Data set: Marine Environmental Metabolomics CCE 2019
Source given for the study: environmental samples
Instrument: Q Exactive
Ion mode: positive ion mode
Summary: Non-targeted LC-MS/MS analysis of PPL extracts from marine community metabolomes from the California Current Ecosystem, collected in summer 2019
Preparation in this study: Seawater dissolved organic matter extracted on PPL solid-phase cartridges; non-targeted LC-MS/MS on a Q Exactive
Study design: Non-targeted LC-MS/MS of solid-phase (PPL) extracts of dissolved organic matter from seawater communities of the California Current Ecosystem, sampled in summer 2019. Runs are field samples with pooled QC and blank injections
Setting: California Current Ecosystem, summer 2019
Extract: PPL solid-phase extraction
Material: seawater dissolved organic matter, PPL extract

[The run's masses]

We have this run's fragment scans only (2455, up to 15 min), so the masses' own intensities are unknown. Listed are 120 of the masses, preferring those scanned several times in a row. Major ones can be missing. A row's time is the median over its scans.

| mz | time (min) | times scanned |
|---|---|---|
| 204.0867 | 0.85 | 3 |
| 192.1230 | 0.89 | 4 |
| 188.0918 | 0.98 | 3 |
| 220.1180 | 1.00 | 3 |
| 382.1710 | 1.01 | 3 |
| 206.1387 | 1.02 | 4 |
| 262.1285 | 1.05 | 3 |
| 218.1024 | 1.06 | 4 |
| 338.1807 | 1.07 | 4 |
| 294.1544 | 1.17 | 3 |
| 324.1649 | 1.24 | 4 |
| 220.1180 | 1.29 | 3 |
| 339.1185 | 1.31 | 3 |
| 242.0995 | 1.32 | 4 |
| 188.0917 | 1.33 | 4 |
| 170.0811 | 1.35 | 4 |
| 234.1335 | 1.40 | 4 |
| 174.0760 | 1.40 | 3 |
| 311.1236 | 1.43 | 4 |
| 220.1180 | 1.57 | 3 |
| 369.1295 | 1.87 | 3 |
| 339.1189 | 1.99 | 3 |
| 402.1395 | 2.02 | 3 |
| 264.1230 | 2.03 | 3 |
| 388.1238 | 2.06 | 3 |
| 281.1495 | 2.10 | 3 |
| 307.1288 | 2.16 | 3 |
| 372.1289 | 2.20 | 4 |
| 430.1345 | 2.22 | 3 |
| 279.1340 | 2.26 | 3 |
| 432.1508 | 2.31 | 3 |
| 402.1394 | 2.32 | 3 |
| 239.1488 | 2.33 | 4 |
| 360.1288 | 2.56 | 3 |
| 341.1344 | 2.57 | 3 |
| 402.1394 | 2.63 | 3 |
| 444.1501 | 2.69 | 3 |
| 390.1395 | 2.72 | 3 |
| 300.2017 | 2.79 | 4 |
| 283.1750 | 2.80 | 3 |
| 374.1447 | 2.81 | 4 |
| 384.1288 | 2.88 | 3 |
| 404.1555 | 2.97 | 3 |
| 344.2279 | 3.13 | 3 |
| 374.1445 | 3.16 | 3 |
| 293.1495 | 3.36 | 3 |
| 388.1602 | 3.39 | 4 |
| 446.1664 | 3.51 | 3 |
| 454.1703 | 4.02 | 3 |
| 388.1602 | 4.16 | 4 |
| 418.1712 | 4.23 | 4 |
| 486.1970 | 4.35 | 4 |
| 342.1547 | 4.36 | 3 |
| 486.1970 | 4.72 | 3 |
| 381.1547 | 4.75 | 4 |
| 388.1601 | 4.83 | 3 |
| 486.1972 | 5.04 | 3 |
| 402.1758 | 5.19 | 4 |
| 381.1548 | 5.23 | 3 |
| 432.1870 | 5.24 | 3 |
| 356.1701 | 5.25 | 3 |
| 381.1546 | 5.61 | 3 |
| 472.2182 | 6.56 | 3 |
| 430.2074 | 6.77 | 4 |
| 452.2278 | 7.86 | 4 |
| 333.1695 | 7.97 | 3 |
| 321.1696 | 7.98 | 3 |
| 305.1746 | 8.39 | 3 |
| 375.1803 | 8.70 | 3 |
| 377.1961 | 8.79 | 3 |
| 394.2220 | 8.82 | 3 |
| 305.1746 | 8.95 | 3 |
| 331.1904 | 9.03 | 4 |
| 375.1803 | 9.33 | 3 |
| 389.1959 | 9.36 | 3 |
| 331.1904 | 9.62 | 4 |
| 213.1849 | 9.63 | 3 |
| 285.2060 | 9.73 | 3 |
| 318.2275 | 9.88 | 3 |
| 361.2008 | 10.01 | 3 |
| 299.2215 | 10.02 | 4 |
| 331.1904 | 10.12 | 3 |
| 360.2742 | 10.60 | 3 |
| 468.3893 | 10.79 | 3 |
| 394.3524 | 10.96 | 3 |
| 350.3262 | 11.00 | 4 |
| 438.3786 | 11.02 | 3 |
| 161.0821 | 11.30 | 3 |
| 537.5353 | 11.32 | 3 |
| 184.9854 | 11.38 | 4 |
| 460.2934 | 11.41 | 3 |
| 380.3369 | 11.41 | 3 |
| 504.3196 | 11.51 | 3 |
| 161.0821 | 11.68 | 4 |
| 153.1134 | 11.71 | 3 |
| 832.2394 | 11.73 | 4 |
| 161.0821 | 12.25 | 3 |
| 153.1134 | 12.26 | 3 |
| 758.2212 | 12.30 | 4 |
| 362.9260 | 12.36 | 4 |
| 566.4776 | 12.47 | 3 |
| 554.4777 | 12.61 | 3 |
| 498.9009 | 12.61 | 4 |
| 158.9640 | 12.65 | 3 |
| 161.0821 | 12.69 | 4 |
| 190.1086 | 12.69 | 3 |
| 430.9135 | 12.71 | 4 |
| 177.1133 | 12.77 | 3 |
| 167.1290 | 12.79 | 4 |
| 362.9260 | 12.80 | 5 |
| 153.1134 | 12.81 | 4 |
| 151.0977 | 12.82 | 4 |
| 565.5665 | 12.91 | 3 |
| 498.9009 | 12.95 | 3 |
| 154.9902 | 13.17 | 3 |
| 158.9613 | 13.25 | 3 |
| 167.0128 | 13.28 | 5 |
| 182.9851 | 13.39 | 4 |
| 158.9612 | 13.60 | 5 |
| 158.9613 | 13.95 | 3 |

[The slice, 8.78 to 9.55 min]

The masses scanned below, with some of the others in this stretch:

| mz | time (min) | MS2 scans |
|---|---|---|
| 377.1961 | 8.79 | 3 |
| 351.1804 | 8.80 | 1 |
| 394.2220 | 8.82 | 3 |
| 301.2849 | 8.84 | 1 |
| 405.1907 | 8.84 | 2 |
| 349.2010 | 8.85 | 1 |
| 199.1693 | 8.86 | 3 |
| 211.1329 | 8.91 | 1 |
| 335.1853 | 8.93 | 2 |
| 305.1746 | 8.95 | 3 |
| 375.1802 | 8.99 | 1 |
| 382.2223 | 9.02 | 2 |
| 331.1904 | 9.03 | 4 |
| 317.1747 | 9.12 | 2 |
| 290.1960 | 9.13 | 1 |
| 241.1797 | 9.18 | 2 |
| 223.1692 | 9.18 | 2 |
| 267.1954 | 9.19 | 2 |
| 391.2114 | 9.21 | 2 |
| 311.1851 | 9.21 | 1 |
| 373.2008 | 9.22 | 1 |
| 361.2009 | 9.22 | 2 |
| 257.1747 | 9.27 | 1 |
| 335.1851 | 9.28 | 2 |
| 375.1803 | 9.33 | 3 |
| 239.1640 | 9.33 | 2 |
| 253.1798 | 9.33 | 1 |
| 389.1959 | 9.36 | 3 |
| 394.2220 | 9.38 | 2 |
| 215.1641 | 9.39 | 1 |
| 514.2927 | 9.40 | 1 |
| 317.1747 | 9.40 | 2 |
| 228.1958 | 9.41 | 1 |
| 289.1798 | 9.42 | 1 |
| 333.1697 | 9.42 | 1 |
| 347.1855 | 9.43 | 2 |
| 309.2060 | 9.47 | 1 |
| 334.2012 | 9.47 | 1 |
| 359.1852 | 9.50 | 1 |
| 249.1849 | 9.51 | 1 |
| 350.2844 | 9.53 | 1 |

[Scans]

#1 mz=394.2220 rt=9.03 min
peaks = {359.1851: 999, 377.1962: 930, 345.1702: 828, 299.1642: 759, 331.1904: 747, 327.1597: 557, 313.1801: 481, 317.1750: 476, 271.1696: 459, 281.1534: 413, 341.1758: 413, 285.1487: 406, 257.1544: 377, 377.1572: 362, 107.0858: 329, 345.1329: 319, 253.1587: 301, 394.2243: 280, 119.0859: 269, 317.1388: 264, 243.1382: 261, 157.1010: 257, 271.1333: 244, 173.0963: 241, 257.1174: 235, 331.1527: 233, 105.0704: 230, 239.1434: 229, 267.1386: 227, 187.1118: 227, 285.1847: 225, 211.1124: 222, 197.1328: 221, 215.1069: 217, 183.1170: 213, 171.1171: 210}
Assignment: Likely formula C21H28O6 ([M+NH4]+, ion C21H32NO6+).
Peaks: 394.2243 = precursor; 377.1962 = C21H29O6+ (loss of NH3); 345.1702 = C20H25O5+; 341.1758 = C21H25O4+ (loss of 2 H2O + NH3); 331.1904 = C20H27O4+ (loss of CH5NO2); 327.1597 = C20H23O4+; 317.1750 = C19H25O4+ (loss of C2H7NO2); 317.1388 = C18H21O5+; 313.1801 = C20H25O3+; 299.1642 = C19H23O3+; 285.1487 = C18H21O3+; 271.1696 = C18H23O2+ (loss of C3H9NO4); 267.1386 = C18H19O2+; 257.1544 = C17H21O2+ (loss of C4H11NO4); 253.1587 = C18H21O+; 243.1382 = C16H19O2+ (loss of C5H13NO4); 215.1069 = C14H15O2+ (loss of C7H17NO4); 211.1124 = C15H15O+; 197.1328 = C15H17+ (loss of C6H15NO6); 187.1118 = C13H15O+; 183.1170 = C14H15+; 173.0963 = C12H13O+; 171.1171 = C13H15+; 157.1010 = C12H13+; 119.0859 = C9H11+; 107.0858 = C8H11+; 105.0704 = C8H9+

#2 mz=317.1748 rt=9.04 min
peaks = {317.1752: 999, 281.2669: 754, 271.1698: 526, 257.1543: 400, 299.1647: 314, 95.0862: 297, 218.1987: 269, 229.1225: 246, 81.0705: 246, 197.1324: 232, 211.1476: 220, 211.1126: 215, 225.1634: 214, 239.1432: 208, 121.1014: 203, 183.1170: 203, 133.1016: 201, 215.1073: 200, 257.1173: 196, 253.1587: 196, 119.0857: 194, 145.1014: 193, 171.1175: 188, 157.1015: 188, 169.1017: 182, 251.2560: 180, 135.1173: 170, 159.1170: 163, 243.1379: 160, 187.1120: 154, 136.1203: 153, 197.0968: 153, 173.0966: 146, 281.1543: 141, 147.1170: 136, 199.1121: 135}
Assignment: Composition C19H25O4+; not identified further.
Peaks: 317.1752 = precursor; 299.1647 = C19H23O3+ (loss of H2O); 281.1543 = C19H21O2+ (loss of 2 H2O); 271.1698 = C18H23O2+ (loss of CH2O2); 257.1543 = C17H21O2+ (loss of C2H4O2); 257.1173 = C16H17O3+ (loss of C3H8O); 253.1587 = C18H21O+ (loss of CH2O2 + H2O); 243.1379 = C16H19O2+ (loss of C3H6O2); 239.1432 = C17H19O+ (loss of C2H6O3); 229.1225 = C15H17O2+ (loss of C4H8O2); 215.1073 = C14H15O2+ (loss of C5H10O2); 211.1126 = C15H15O+ (loss of C4H10O3); 199.1121 = C14H15O+ (loss of C5H10O3); 197.1324 = C15H17+ (loss of C4H8O4); 197.0968 = C14H13O+ (loss of C5H12O3); 187.1120 = C13H15O+ (loss of C6H10O3); 183.1170 = C14H15+ (loss of C5H10O4); 173.0966 = C12H13O+ (loss of C7H12O3); 171.1175 = C13H15+ (loss of C6H10O4); 169.1017 = C13H13+ (loss of C6H12O4); 159.1170 = C12H15+ (loss of C7H10O4); 157.1015 = C12H13+ (loss of C7H12O4); 147.1170 = C11H15+ (loss of C8H10O4); 145.1014 = C11H13+ (loss of C8H12O4); 135.1173 = C10H15+ (loss of C9H10O4); 133.1016 = C10H13+ (loss of C9H12O4); 121.1014 = C9H13+ (loss of C10H12O4); 119.0857 = C9H11+ (loss of C10H14O4); 95.0862 = C7H11+; 81.0705 = C6H9+

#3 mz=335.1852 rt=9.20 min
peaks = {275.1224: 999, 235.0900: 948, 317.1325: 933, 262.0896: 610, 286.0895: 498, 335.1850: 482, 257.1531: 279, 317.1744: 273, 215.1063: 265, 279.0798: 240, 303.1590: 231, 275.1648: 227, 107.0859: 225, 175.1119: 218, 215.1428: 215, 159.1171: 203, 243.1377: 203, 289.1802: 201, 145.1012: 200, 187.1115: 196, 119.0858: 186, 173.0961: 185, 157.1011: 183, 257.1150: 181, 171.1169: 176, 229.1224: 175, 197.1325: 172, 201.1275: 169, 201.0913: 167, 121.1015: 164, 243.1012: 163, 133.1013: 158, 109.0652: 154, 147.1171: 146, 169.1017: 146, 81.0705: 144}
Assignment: Best ion formula, uncertain: C19H27O5+.

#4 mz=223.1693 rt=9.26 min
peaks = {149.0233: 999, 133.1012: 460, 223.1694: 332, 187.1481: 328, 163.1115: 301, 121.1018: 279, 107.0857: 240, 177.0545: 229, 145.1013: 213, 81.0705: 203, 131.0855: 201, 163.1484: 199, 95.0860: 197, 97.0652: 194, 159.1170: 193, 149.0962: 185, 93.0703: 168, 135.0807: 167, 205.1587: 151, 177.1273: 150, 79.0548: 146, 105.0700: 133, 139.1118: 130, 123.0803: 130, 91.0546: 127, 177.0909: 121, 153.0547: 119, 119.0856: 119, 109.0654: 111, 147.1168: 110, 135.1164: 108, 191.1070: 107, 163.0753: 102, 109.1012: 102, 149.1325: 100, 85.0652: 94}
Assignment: Composition C14H23O2+; not identified further.
Peaks: 223.1694 = precursor; 205.1587 = C14H21O+ (loss of H2O); 187.1481 = C14H19+ (loss of 2 H2O); 177.1273 = C12H17O+ (loss of C2H6O); 163.1484 = C12H19+ (loss of C2H4O2); 163.1115 = C11H15O+ (loss of C3H8O); 159.1170 = C12H15+; 149.1325 = C11H17+ (loss of C3H6O2); 149.0962 = C10H13O+ (loss of C4H10O); 147.1168 = C11H15+ (loss of C3H8O2); 145.1013 = C11H13+; 139.1118 = C9H15O+ (loss of C5H8O); 135.1164 = C10H15+ (loss of C4H8O2); 135.0807 = C9H11O+ (loss of C5H12O); 133.1012 = C10H13+ (loss of C4H10O2); 123.0803 = C8H11O+ (loss of C6H12O); 121.1018 = C9H13+ (loss of C5H10O2); 119.0856 = C9H11+ (loss of C5H12O2); 109.1012 = C8H13+ (loss of C6H10O2); 109.0654 = C7H9O+ (loss of C7H14O); 107.0857 = C8H11+ (loss of C6H12O2); 105.0700 = C8H9+ (loss of C6H14O2); 97.0652 = C6H9O+ (loss of C8H14O); 95.0860 = C7H11+ (loss of C7H12O2); 93.0703 = C7H9+ (loss of C7H14O2); 91.0546 = C7H7+ (loss of C7H16O2); 85.0652 = C5H9O+ (loss of C9H14O); 81.0705 = C6H9+ (loss of C8H14O2); 79.0548 = C6H7+ (loss of C8H16O2)

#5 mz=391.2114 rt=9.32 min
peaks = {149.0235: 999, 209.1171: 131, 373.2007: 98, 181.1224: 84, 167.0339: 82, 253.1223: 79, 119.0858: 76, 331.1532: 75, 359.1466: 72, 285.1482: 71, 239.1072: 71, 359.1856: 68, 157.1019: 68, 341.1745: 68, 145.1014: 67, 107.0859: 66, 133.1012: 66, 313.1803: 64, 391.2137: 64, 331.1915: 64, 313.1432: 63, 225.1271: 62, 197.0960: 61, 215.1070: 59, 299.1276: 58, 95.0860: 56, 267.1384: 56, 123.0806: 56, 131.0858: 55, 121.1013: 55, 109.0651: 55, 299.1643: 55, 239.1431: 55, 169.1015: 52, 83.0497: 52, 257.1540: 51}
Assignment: Likely formula C22H30O6 ([M+H]+, ion C22H31O6+).
Candidates for C22H30O6 [M+H]+, with the chance of each: C=C1CC23CC1CCC2C12CCC(OCOC)C(C)(C(=O)O1)C2C3C(=O)OC: 6%; C=C1CC23CC1(O)CCC2C1(C=O)CCCC(C)(C(=O)OC)C1C3C(=O)OC: 4%; C=C1CC23CC1CCC2C1(C=O)CC(O)CC(C)(C(=O)OC)C1C3C(=O)OC: 4%; Picrasin D, COC1=CC(C)C2CC3OC(=O)CC4C(C)C5OCOC5C(C2(C)C1=O)C34C: 3%; other: 83%
Peaks: 391.2137 = precursor; 359.1856 = C21H27O5+ (loss of CH4O); 331.1915 = C20H27O4+ (loss of C2H4O2); 313.1803 = C20H25O3+ (loss of C2H6O3); 299.1643 = C19H23O3+ (loss of C3H8O3); 257.1540 = C17H21O2+ (loss of C5H10O4); 239.1431 = C17H19O+ (loss of C5H12O5); 215.1070 = C14H15O2+ (loss of C8H16O4); 209.1171 = C12H17O3+ (loss of C10H14O3); 197.0960 = C14H13O+ (loss of C8H18O5); 181.1224 = C11H17O2+; 169.1015 = C13H13+; 167.0339 = C8H7O4+; 157.1019 = C12H13+; 149.0235 = C8H5O3+; 145.1014 = C11H13+; 133.1012 = C10H13+; 131.0858 = C10H11+; 123.0806 = C8H11O+; 121.1013 = C9H13+; 119.0858 = C9H11+; 109.0651 = C7H9O+; 107.0859 = C8H11+; 95.0860 = C7H11+; 83.0497 = C5H7O+

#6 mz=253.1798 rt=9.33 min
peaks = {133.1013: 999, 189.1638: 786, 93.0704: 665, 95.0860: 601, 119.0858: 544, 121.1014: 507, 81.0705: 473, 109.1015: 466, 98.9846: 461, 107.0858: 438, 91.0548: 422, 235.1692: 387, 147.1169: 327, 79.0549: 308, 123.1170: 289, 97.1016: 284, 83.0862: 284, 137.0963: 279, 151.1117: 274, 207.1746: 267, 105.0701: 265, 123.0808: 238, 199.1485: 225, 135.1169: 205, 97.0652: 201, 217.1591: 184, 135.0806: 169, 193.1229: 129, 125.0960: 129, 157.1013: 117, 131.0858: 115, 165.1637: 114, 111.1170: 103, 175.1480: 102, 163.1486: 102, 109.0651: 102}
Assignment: Composition C15H25O3+; not identified further.
Peaks: 235.1692 = C15H23O2+ (loss of H2O); 217.1591 = C15H21O+ (loss of 2 H2O); 207.1746 = C14H23O+ (loss of CH2O2); 199.1485 = C15H19+ (loss of 3 H2O); 193.1229 = C12H17O2+ (loss of C3H8O); 189.1638 = C14H21+ (loss of CH2O2 + H2O); 175.1480 = C13H19+ (loss of C2H6O3); 165.1637 = C12H21+ (loss of C3H4O3); 163.1486 = C12H19+ (loss of C3H6O3); 157.1013 = C12H13+; 151.1117 = C10H15O+ (loss of C5H10O2); 147.1169 = C11H15+ (loss of C4H10O3); 137.0963 = C9H13O+ (loss of C6H12O2); 135.1169 = C10H15+ (loss of C5H10O3); 135.0806 = C9H11O+ (loss of C6H14O2); 133.1013 = C10H13+ (loss of C5H12O3); 131.0858 = C10H11+; 125.0960 = C8H13O+ (loss of C7H12O2); 123.1170 = C9H15+ (loss of C6H10O3); 123.0808 = C8H11O+ (loss of C7H14O2); 121.1014 = C9H13+ (loss of C6H12O3); 119.0858 = C9H11+ (loss of C6H14O3); 111.1170 = C8H15+ (loss of C7H10O3); 109.1015 = C8H13+ (loss of C7H12O3); 109.0651 = C7H9O+ (loss of C8H16O2); 107.0858 = C8H11+ (loss of C7H14O3); 105.0701 = C8H9+ (loss of C7H16O3); 97.1016 = C7H13+ (loss of C8H12O3); 97.0652 = C6H9O+ (loss of C9H16O2); 95.0860 = C7H11+ (loss of C8H14O3); 93.0704 = C7H9+ (loss of C8H16O3); 91.0548 = C7H7+ (loss of C8H18O3); 83.0862 = C6H11+ (loss of C9H14O3); 81.0705 = C6H9+ (loss of C9H16O3); 79.0549 = C6H7+ (loss of C9H18O3)

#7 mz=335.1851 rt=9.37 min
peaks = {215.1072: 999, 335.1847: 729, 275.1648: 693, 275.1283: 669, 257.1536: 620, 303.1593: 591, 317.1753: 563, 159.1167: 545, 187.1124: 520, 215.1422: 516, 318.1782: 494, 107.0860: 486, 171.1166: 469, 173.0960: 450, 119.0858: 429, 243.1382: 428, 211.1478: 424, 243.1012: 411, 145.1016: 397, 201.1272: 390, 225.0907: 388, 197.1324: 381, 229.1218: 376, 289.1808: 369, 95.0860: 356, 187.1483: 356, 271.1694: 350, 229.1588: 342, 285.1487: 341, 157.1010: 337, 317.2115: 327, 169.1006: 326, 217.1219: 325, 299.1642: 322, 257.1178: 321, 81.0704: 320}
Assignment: Composition C19H27O5+; not identified further.
Peaks: 335.1847 = precursor; 317.1753 = C19H25O4+ (loss of H2O); 303.1593 = C18H23O4+ (loss of CH4O); 299.1642 = C19H23O3+ (loss of 2 H2O); 289.1808 = C18H25O3+ (loss of CH2O2); 285.1487 = C18H21O3+; 275.1648 = C17H23O3+ (loss of C2H4O2); 275.1283 = C16H19O4+ (loss of C3H8O); 271.1694 = C18H23O2+ (loss of CH2O2 + H2O); 257.1536 = C17H21O2+ (loss of C2H6O3); 257.1178 = C16H17O3+; 243.1382 = C16H19O2+ (loss of C3H8O3); 229.1588 = C16H21O+ (loss of C3H6O4); 215.1072 = C14H15O2+ (loss of C5H12O3); 201.1272 = C14H17O+ (loss of C5H10O4); 197.1324 = C15H17+ (loss of C4H10O5); 187.1483 = C14H19+ (loss of C5H8O5); 187.1124 = C13H15O+ (loss of C6H12O4); 173.0960 = C12H13O+ (loss of C7H14O4); 171.1166 = C13H15+ (loss of C6H12O5); 159.1167 = C12H15+ (loss of C7H12O5); 157.1010 = C12H13+ (loss of C7H14O5); 145.1016 = C11H13+ (loss of C8H14O5); 119.0858 = C9H11+; 107.0860 = C8H11+; 95.0860 = C7H11+; 81.0704 = C6H9+

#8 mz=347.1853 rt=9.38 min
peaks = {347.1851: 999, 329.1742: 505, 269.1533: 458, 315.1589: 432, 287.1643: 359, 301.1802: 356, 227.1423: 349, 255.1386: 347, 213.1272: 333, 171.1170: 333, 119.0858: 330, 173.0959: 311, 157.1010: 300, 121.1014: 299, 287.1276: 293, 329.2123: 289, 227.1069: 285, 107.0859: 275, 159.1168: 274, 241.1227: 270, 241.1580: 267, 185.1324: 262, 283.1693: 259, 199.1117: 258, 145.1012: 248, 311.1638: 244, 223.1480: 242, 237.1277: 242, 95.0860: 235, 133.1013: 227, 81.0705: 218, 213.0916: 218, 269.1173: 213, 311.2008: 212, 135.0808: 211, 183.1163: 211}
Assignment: Composition C20H27O5+; not identified further.
Peaks: 347.1851 = precursor; 301.1802 = C19H25O3+ (loss of CH2O2); 287.1643 = C18H23O3+ (loss of C2H4O2); 283.1693 = C19H23O2+ (loss of CH2O2 + H2O); 269.1173 = C17H17O3+; 255.1386 = C17H19O2+ (loss of C3H8O3); 241.1227 = C16H17O2+ (loss of C4H10O3); 237.1277 = C17H17O+; 227.1069 = C15H15O2+ (loss of C5H12O3); 223.1480 = C17H19+ (loss of C3H8O5); 213.1272 = C15H17O+ (loss of C5H10O4); 213.0916 = C14H13O2+ (loss of C6H14O3); 199.1117 = C14H15O+ (loss of C6H12O4); 185.1324 = C14H17+ (loss of C6H10O5); 173.0959 = C12H13O+ (loss of C8H14O4); 171.1170 = C13H15+ (loss of C7H12O5); 159.1168 = C12H15+ (loss of C8H12O5); 157.1010 = C12H13+ (loss of C8H14O5); 145.1012 = C11H13+; 135.0808 = C9H11O+; 133.1013 = C10H13+; 121.1014 = C9H13+; 119.0858 = C9H11+; 107.0859 = C8H11+; 95.0860 = C7H11+; 81.0705 = C6H9+

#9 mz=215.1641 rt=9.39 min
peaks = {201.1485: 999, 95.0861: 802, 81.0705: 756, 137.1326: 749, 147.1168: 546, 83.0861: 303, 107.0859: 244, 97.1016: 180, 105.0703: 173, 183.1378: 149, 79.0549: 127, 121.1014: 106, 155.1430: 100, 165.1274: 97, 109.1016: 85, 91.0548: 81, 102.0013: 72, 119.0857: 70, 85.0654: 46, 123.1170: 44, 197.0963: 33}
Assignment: Likely formula C12H22O3 ([M+H]+, ion C12H23O3+).
Peaks: 201.1485 = C11H21O3+ (loss of CH2); 183.1378 = C11H19O2+ (loss of CH4O); 165.1274 = C11H17O+; 155.1430 = C10H19O+ (loss of C2H4O2); 147.1168 = C11H15+; 137.1326 = C10H17+ (loss of C2H6O3); 123.1170 = C9H15+ (loss of C3H8O3); 121.1014 = C9H13+; 119.0857 = C9H11+; 109.1016 = C8H13+ (loss of C4H10O3); 107.0859 = C8H11+; 105.0703 = C8H9+; 97.1016 = C7H13+ (loss of C5H10O3); 95.0861 = C7H11+ (loss of C5H12O3); 91.0548 = C7H7+; 85.0654 = C5H9O+ (loss of C7H14O2); 83.0861 = C6H11+ (loss of C6H12O3); 81.0705 = C6H9+ (loss of C6H14O3); 79.0549 = C6H7+

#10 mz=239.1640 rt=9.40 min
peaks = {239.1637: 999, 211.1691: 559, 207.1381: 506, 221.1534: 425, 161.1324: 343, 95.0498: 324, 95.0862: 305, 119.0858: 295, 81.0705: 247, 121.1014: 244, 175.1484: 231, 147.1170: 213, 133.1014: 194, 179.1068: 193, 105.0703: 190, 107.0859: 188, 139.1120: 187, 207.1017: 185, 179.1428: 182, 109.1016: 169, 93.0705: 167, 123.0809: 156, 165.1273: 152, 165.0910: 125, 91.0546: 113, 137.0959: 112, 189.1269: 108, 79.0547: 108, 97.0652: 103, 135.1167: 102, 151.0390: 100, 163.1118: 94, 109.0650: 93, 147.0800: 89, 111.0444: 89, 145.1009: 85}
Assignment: Composition C14H23O3+; not identified further.
Peaks: 239.1637 = precursor; 221.1534 = C14H21O2+ (loss of H2O); 211.1691 = C13H23O2+ (loss of CO); 207.1381 = C13H19O2+ (loss of CH4O); 179.1428 = C12H19O+ (loss of C2H4O2); 179.1068 = C11H15O2+ (loss of C3H8O); 175.1484 = C13H19+ (loss of CH2O2 + H2O); 165.1273 = C11H17O+ (loss of C3H6O2); 165.0910 = C10H13O2+ (loss of C4H10O); 163.1118 = C11H15O+ (loss of C3H8O2); 161.1324 = C12H17+ (loss of C2H6O3); 147.1170 = C11H15+ (loss of C3H8O3); 145.1009 = C11H13+; 139.1120 = C9H15O+ (loss of C5H8O2); 137.0959 = C9H13O+ (loss of C5H10O2); 135.1167 = C10H15+ (loss of C4H8O3); 133.1014 = C10H13+ (loss of C4H10O3); 123.0809 = C8H11O+ (loss of C6H12O2); 121.1014 = C9H13+ (loss of C5H10O3); 119.0858 = C9H11+ (loss of C5H12O3); 111.0444 = C6H7O2+ (loss of C8H16O); 109.1016 = C8H13+ (loss of C6H10O3); 109.0650 = C7H9O+ (loss of C7H14O2); 107.0859 = C8H11+ (loss of C6H12O3); 105.0703 = C8H9+ (loss of C6H14O3); 97.0652 = C6H9O+ (loss of C8H14O2); 95.0862 = C7H11+ (loss of C7H12O3); 95.0498 = C6H7O+ (loss of C8H16O2); 93.0705 = C7H9+ (loss of C7H14O3); 91.0546 = C7H7+ (loss of C7H16O3); 81.0705 = C6H9+ (loss of C8H14O3); 79.0547 = C6H7+ (loss of C8H16O3)

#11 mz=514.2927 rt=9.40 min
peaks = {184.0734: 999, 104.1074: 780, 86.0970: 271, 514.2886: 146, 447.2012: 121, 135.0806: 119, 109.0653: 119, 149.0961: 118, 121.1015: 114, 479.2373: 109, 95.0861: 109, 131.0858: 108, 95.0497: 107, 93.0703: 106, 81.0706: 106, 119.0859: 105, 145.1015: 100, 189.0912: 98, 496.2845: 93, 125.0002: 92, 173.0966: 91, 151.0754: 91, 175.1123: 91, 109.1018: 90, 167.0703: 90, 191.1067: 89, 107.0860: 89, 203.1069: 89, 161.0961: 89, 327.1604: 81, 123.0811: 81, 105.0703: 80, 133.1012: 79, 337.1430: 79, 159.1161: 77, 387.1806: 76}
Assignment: Fragments are those of a lysophosphatidylcholine. Mass fits LPC 18:5, C26H44NO7P, as [M+H]+.
Peaks: 514.2886 = precursor; 496.2845 = C26H43NO6P+ (loss of H2O); 337.1430 = C14H26O7P+ (loss of C12H19N); 203.1069 = C13H15O2+; 191.1067 = C12H15O2+; 189.0912 = C12H13O2+; 184.0734 = C5H15NO4P+; 175.1123 = C12H15O+; 173.0966 = C12H13O+; 167.0703 = C9H11O3+; 161.0961 = C11H13O+; 151.0754 = C9H11O2+; 149.0961 = C10H13O+; 145.1015 = C11H13+; 135.0806 = C9H11O+; 133.1012 = C10H13+; 131.0858 = C10H11+; 125.0002 = C2H6O4P+; 123.0811 = C8H11O+; 121.1015 = C9H13+; 119.0859 = C9H11+; 109.1018 = C8H13+; 109.0653 = C7H9O+; 107.0860 = C8H11+; 105.0703 = C8H9+; 104.1074 = C5H14NO+; 95.0861 = C7H11+; 95.0497 = C6H7O+; 93.0703 = C7H9+; 86.0970 = C5H12N+; 81.0706 = C6H9+

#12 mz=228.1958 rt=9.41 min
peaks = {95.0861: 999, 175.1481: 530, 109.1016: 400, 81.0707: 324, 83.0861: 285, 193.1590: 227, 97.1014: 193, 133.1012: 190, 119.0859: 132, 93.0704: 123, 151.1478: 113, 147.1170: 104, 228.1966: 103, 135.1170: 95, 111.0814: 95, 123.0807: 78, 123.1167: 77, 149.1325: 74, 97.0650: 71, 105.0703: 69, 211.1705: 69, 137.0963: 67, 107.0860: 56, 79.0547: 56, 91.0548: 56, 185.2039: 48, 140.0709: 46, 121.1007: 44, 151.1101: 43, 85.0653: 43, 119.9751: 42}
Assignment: Composition C13H26NO2+; not identified further. Likely class: Fatty Acyls.
Peaks: 228.1966 = precursor; 211.1705 = C13H23O2+ (loss of NH3); 193.1590 = C13H21O+ (loss of H2O + NH3); 175.1481 = C13H19+ (loss of 2 H2O + NH3); 151.1478 = C11H19+ (loss of C2H7NO2); 149.1325 = C11H17+; 147.1170 = C11H15+; 135.1170 = C10H15+; 133.1012 = C10H13+; 123.1167 = C9H15+ (loss of C4H11NO2); 123.0807 = C8H11O+; 121.1007 = C9H13+; 119.0859 = C9H11+; 111.0814 = C7H11O+ (loss of C6H15NO); 109.1016 = C8H13+ (loss of C5H13NO2); 107.0860 = C8H11+; 105.0703 = C8H9+; 97.1014 = C7H13+ (loss of C6H13NO2); 97.0650 = C6H9O+ (loss of C7H17NO); 95.0861 = C7H11+ (loss of C6H15NO2); 93.0704 = C7H9+; 91.0548 = C7H7+; 85.0653 = C5H9O+ (loss of C8H17NO); 83.0861 = C6H11+ (loss of C7H15NO2); 81.0707 = C6H9+ (loss of C7H17NO2); 79.0547 = C6H7+

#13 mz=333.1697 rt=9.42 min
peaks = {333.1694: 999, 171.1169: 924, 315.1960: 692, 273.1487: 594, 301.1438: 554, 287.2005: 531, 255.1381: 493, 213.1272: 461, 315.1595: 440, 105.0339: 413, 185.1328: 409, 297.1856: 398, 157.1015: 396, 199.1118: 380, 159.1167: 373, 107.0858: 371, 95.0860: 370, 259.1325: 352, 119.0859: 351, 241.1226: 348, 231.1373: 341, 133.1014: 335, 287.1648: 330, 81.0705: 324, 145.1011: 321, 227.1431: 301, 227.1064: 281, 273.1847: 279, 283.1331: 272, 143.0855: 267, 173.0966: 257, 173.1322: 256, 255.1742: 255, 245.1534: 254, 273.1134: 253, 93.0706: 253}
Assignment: Composition C19H25O5+; not identified further.
Peaks: 333.1694 = precursor; 315.1595 = C19H23O4+ (loss of H2O); 301.1438 = C18H21O4+ (loss of CH4O); 287.1648 = C18H23O3+ (loss of CH2O2); 283.1331 = C18H19O3+; 273.1487 = C17H21O3+ (loss of C2H4O2); 273.1134 = C16H17O4+ (loss of C3H8O); 255.1381 = C17H19O2+ (loss of C2H6O3); 241.1226 = C16H17O2+ (loss of C3H8O3); 227.1431 = C16H19O+ (loss of C3H6O4); 227.1064 = C15H15O2+ (loss of C4H10O3); 213.1272 = C15H17O+ (loss of C4H8O4); 199.1118 = C14H15O+ (loss of C5H10O4); 185.1328 = C14H17+ (loss of C5H8O5); 173.1322 = C13H17+ (loss of C6H8O5); 173.0966 = C12H13O+ (loss of C7H12O4); 171.1169 = C13H15+ (loss of C6H10O5); 159.1167 = C12H15+ (loss of C7H10O5); 157.1015 = C12H13+ (loss of C7H12O5); 145.1011 = C11H13+ (loss of C8H12O5); 143.0855 = C11H11+ (loss of C8H14O5); 133.1014 = C10H13+; 119.0859 = C9H11+; 107.0858 = C8H11+; 105.0339 = C7H5O+; 95.0860 = C7H11+; 93.0706 = C7H9+; 81.0705 = C6H9+

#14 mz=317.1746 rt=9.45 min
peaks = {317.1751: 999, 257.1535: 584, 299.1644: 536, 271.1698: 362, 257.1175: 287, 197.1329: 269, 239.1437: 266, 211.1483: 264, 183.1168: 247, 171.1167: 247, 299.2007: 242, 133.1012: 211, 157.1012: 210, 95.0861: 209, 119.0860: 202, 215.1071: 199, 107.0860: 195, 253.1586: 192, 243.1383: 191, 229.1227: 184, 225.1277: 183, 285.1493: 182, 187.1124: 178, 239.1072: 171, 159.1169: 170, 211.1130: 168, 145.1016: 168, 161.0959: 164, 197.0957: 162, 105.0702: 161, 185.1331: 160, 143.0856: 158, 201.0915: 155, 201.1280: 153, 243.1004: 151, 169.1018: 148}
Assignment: Likely formula C19H24O4 ([M+H]+, ion C19H25O4+).
Peaks: 317.1751 = precursor; 299.1644 = C19H23O3+ (loss of H2O); 285.1493 = C18H21O3+ (loss of CH4O); 271.1698 = C18H23O2+ (loss of CH2O2); 257.1535 = C17H21O2+ (loss of C2H4O2); 257.1175 = C16H17O3+ (loss of C3H8O); 253.1586 = C18H21O+ (loss of CH2O2 + H2O); 243.1383 = C16H19O2+ (loss of C3H6O2); 239.1437 = C17H19O+ (loss of C2H6O3); 239.1072 = C16H15O2+; 229.1227 = C15H17O2+ (loss of C4H8O2); 225.1277 = C16H17O+ (loss of C3H8O3); 215.1071 = C14H15O2+ (loss of C5H10O2); 211.1483 = C16H19+ (loss of C3H6O4); 211.1130 = C15H15O+ (loss of C4H10O3); 201.1280 = C14H17O+ (loss of C5H8O3); 201.0915 = C13H13O2+ (loss of C6H12O2); 197.1329 = C15H17+ (loss of C4H8O4); 187.1124 = C13H15O+ (loss of C6H10O3); 185.1331 = C14H17+ (loss of C5H8O4); 183.1168 = C14H15+ (loss of C5H10O4); 171.1167 = C13H15+ (loss of C6H10O4); 169.1018 = C13H13+ (loss of C6H12O4); 161.0959 = C11H13O+ (loss of C8H12O3); 159.1169 = C12H15+ (loss of C7H10O4); 157.1012 = C12H13+ (loss of C7H12O4); 145.1016 = C11H13+ (loss of C8H12O4); 143.0856 = C11H11+ (loss of C8H14O4); 133.1012 = C10H13+ (loss of C9H12O4); 119.0860 = C9H11+ (loss of C10H14O4); 107.0860 = C8H11+; 105.0702 = C8H9+; 95.0861 = C7H11+

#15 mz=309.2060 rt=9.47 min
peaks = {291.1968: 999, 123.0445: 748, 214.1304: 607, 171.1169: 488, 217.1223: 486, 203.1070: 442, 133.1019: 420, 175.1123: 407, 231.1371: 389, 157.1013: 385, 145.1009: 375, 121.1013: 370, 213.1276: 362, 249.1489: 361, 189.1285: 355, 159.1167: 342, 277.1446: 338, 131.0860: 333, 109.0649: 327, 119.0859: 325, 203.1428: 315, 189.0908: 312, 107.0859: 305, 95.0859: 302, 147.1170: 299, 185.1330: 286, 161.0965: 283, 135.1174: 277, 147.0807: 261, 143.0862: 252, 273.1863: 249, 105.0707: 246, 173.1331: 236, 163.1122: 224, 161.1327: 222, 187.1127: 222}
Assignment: Composition C18H29O4+; not identified further.
Peaks: 291.1968 = C18H27O3+ (loss of H2O); 273.1863 = C18H25O2+ (loss of 2 H2O); 249.1489 = C15H21O3+ (loss of C3H8O); 213.1276 = C15H17O+; 203.1428 = C14H19O+ (loss of C4H10O3); 189.1285 = C13H17O+ (loss of C5H12O3); 175.1123 = C12H15O+ (loss of C6H14O3); 173.1331 = C13H17+ (loss of C5H12O4); 163.1122 = C11H15O+ (loss of C7H14O3); 161.1327 = C12H17+ (loss of C6H12O4); 161.0965 = C11H13O+ (loss of C7H16O3); 159.1167 = C12H15+ (loss of C6H14O4); 157.1013 = C12H13+; 147.1170 = C11H15+ (loss of C7H14O4); 147.0807 = C10H11O+ (loss of C8H18O3); 145.1009 = C11H13+ (loss of C7H16O4); 143.0862 = C11H11+; 135.1174 = C10H15+ (loss of C8H14O4); 133.1019 = C10H13+ (loss of C8H16O4); 131.0860 = C10H11+ (loss of C8H18O4); 123.0445 = C7H7O2+ (loss of C11H22O2); 121.1013 = C9H13+ (loss of C9H16O4); 119.0859 = C9H11+ (loss of C9H18O4); 109.0649 = C7H9O+; 107.0859 = C8H11+; 105.0707 = C8H9+; 95.0859 = C7H11+

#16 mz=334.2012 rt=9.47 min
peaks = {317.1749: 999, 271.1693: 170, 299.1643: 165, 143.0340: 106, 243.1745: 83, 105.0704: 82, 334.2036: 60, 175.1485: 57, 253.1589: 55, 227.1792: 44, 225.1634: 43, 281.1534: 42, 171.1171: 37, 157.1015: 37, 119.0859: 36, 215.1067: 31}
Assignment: Appears at about the same time as scan 14, and the two masses fit one molecule, C19H24O4, as [M+H]+ there and [M+NH4]+ here. So this ion is probably C19H28NO4+.
Peaks: 334.2036 = precursor; 317.1749 = C19H25O4+ (loss of NH3); 299.1643 = C19H23O3+ (loss of H2O + NH3); 271.1693 = C18H23O2+ (loss of CH5NO2); 253.1589 = C18H21O+; 243.1745 = C17H23O+ (loss of C2H5NO3); 227.1792 = C17H23+ (loss of C2H5NO4); 175.1485 = C13H19+ (loss of C6H9NO4); 143.0340 = C6H7O4+ (loss of C13H21N); 105.0704 = C8H9+

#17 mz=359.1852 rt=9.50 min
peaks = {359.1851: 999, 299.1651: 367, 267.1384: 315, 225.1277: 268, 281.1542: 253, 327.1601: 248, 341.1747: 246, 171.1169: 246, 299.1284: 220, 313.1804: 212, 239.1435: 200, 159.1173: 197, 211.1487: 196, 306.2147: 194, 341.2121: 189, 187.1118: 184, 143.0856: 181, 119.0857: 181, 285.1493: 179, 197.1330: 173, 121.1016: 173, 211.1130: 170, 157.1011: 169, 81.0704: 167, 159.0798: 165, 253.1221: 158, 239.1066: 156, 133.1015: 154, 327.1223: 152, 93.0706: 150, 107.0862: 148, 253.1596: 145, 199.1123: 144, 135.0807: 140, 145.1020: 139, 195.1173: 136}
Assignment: Composition C21H27O5+; not identified further.
Peaks: 359.1851 = precursor; 327.1601 = C20H23O4+ (loss of CH4O); 313.1804 = C20H25O3+ (loss of CH2O2); 299.1651 = C19H23O3+ (loss of C2H4O2); 299.1284 = C18H19O4+ (loss of C3H8O); 285.1493 = C18H21O3+ (loss of C3H6O2); 281.1542 = C19H21O2+ (loss of C2H6O3); 267.1384 = C18H19O2+ (loss of C3H8O3); 253.1596 = C18H21O+ (loss of C3H6O4); 239.1435 = C17H19O+ (loss of C4H8O4); 239.1066 = C16H15O2+ (loss of C5H12O3); 225.1277 = C16H17O+ (loss of C5H10O4); 211.1487 = C16H19+ (loss of C5H8O5); 211.1130 = C15H15O+ (loss of C6H12O4); 199.1123 = C14H15O+ (loss of C7H12O4); 197.1330 = C15H17+ (loss of C6H10O5); 195.1173 = C15H15+ (loss of C6H12O5); 187.1118 = C13H15O+ (loss of C8H12O4); 171.1169 = C13H15+ (loss of C8H12O5); 159.1173 = C12H15+; 157.1011 = C12H13+; 145.1020 = C11H13+; 143.0856 = C11H11+; 135.0807 = C9H11O+; 133.1015 = C10H13+; 121.1016 = C9H13+; 119.0857 = C9H11+; 107.0862 = C8H11+; 93.0706 = C7H9+; 81.0704 = C6H9+

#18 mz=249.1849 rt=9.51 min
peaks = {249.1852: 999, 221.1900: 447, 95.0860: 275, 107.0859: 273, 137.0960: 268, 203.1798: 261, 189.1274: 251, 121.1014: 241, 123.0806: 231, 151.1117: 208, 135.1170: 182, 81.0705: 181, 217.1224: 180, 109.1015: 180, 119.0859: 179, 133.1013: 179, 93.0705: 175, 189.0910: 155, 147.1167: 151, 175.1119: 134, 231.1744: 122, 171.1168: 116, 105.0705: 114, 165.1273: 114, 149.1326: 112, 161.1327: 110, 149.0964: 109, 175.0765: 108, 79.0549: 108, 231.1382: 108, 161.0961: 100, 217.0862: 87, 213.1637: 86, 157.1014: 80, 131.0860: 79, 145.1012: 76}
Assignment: Composition C16H25O2+; not identified further.
Peaks: 249.1852 = precursor; 231.1744 = C16H23O+ (loss of H2O); 221.1900 = C15H25O+ (loss of CO); 213.1637 = C16H21+ (loss of 2 H2O); 203.1798 = C15H23+ (loss of CH2O2); 189.1274 = C13H17O+ (loss of C3H8O); 175.1119 = C12H15O+ (loss of C4H10O); 171.1168 = C13H15+; 165.1273 = C11H17O+ (loss of C5H8O); 161.1327 = C12H17+ (loss of C4H8O2); 161.0961 = C11H13O+ (loss of C5H12O); 151.1117 = C10H15O+ (loss of C6H10O); 149.1326 = C11H17+ (loss of C5H8O2); 149.0964 = C10H13O+ (loss of C6H12O); 147.1167 = C11H15+ (loss of C5H10O2); 145.1012 = C11H13+ (loss of C5H12O2); 137.0960 = C9H13O+ (loss of C7H12O); 135.1170 = C10H15+ (loss of C6H10O2); 133.1013 = C10H13+ (loss of C6H12O2); 131.0860 = C10H11+ (loss of C6H14O2); 123.0806 = C8H11O+ (loss of C8H14O); 121.1014 = C9H13+ (loss of C7H12O2); 119.0859 = C9H11+ (loss of C7H14O2); 109.1015 = C8H13+ (loss of C8H12O2); 107.0859 = C8H11+ (loss of C8H14O2); 105.0705 = C8H9+ (loss of C8H16O2); 95.0860 = C7H11+ (loss of C9H14O2); 93.0705 = C7H9+ (loss of C9H16O2); 81.0705 = C6H9+ (loss of C10H16O2); 79.0549 = C6H7+ (loss of C10H18O2)

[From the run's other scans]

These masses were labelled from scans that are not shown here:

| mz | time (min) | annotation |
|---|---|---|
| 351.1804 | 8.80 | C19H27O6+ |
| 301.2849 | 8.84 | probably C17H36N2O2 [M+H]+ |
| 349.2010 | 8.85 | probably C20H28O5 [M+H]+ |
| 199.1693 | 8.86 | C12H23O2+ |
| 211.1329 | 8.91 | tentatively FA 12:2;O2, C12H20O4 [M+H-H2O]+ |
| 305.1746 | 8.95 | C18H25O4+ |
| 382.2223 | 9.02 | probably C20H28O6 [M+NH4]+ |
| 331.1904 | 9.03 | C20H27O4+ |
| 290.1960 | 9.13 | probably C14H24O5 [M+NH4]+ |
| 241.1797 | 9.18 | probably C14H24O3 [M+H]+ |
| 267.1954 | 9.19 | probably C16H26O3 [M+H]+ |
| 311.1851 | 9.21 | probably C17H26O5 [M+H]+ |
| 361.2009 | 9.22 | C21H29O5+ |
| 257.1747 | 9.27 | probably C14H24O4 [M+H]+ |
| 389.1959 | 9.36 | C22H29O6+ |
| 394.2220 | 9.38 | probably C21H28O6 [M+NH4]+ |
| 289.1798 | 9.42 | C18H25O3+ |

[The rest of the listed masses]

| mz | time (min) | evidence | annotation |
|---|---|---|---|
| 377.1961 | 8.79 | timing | probably [M+H]+ of the molecule that gives 394.2220 (C21H28O6) |
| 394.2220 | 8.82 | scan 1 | probably C21H28O6 [M+NH4]+ |
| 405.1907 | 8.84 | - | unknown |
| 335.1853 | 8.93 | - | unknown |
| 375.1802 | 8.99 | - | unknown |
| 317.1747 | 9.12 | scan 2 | C19H25O4+ |
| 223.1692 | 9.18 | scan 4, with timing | probably [M+H-H2O]+ of the molecule that gives 241.1797 (C14H24O3) |
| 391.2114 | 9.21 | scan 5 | probably C22H30O6 [M+H]+ |
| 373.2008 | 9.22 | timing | probably [M+H-H2O]+ of the molecule that gives 391.2114 (C22H30O6) |
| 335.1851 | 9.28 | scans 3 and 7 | tentatively C19H27O5+ |
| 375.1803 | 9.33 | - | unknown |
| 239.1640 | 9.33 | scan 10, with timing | probably [M+H-H2O]+ of the molecule that gives 257.1747 (C14H24O4) |
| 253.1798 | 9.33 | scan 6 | C15H25O3+ |
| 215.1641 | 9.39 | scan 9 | probably C12H22O3 [M+H]+ |
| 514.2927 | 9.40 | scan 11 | LPC 18:5, C26H44NO7P [M+H]+ |
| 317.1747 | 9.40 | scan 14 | probably C19H24O4 [M+H]+ |
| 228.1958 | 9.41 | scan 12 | C13H26NO2+ |
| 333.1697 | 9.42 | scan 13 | C19H25O5+ |
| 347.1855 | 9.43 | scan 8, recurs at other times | C20H27O5+ (perhaps background, or a peak's tail) |
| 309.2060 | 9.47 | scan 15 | C18H29O4+ |
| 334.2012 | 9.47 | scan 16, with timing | probably [M+NH4]+ of the molecule that gives 317.1747 (C19H24O4) |
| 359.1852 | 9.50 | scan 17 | C21H27O5+ |
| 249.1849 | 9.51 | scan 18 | C16H25O2+ |
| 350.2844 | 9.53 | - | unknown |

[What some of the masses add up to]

- At 8.82 min, 2 masses probably come from one molecule, C21H28O6: 394.2220 [M+NH4]+ and 377.1961 [M+H]+.
- At 9.18 min, 2 masses probably come from one molecule, C14H24O3: 241.1797 [M+H]+ and 223.1692 [M+H-H2O]+.
- At 9.21 min, 2 masses probably come from one molecule, C22H30O6: 391.2114 [M+H]+ and 373.2008 [M+H-H2O]+.
- At 9.27 min, 2 masses probably come from one molecule, C14H24O4: 257.1747 [M+H]+ and 239.1640 [M+H-H2O]+.
- At 9.40 min, 2 masses probably come from one molecule, C19H24O4: 317.1747 [M+H]+ and 334.2012 [M+NH4]+.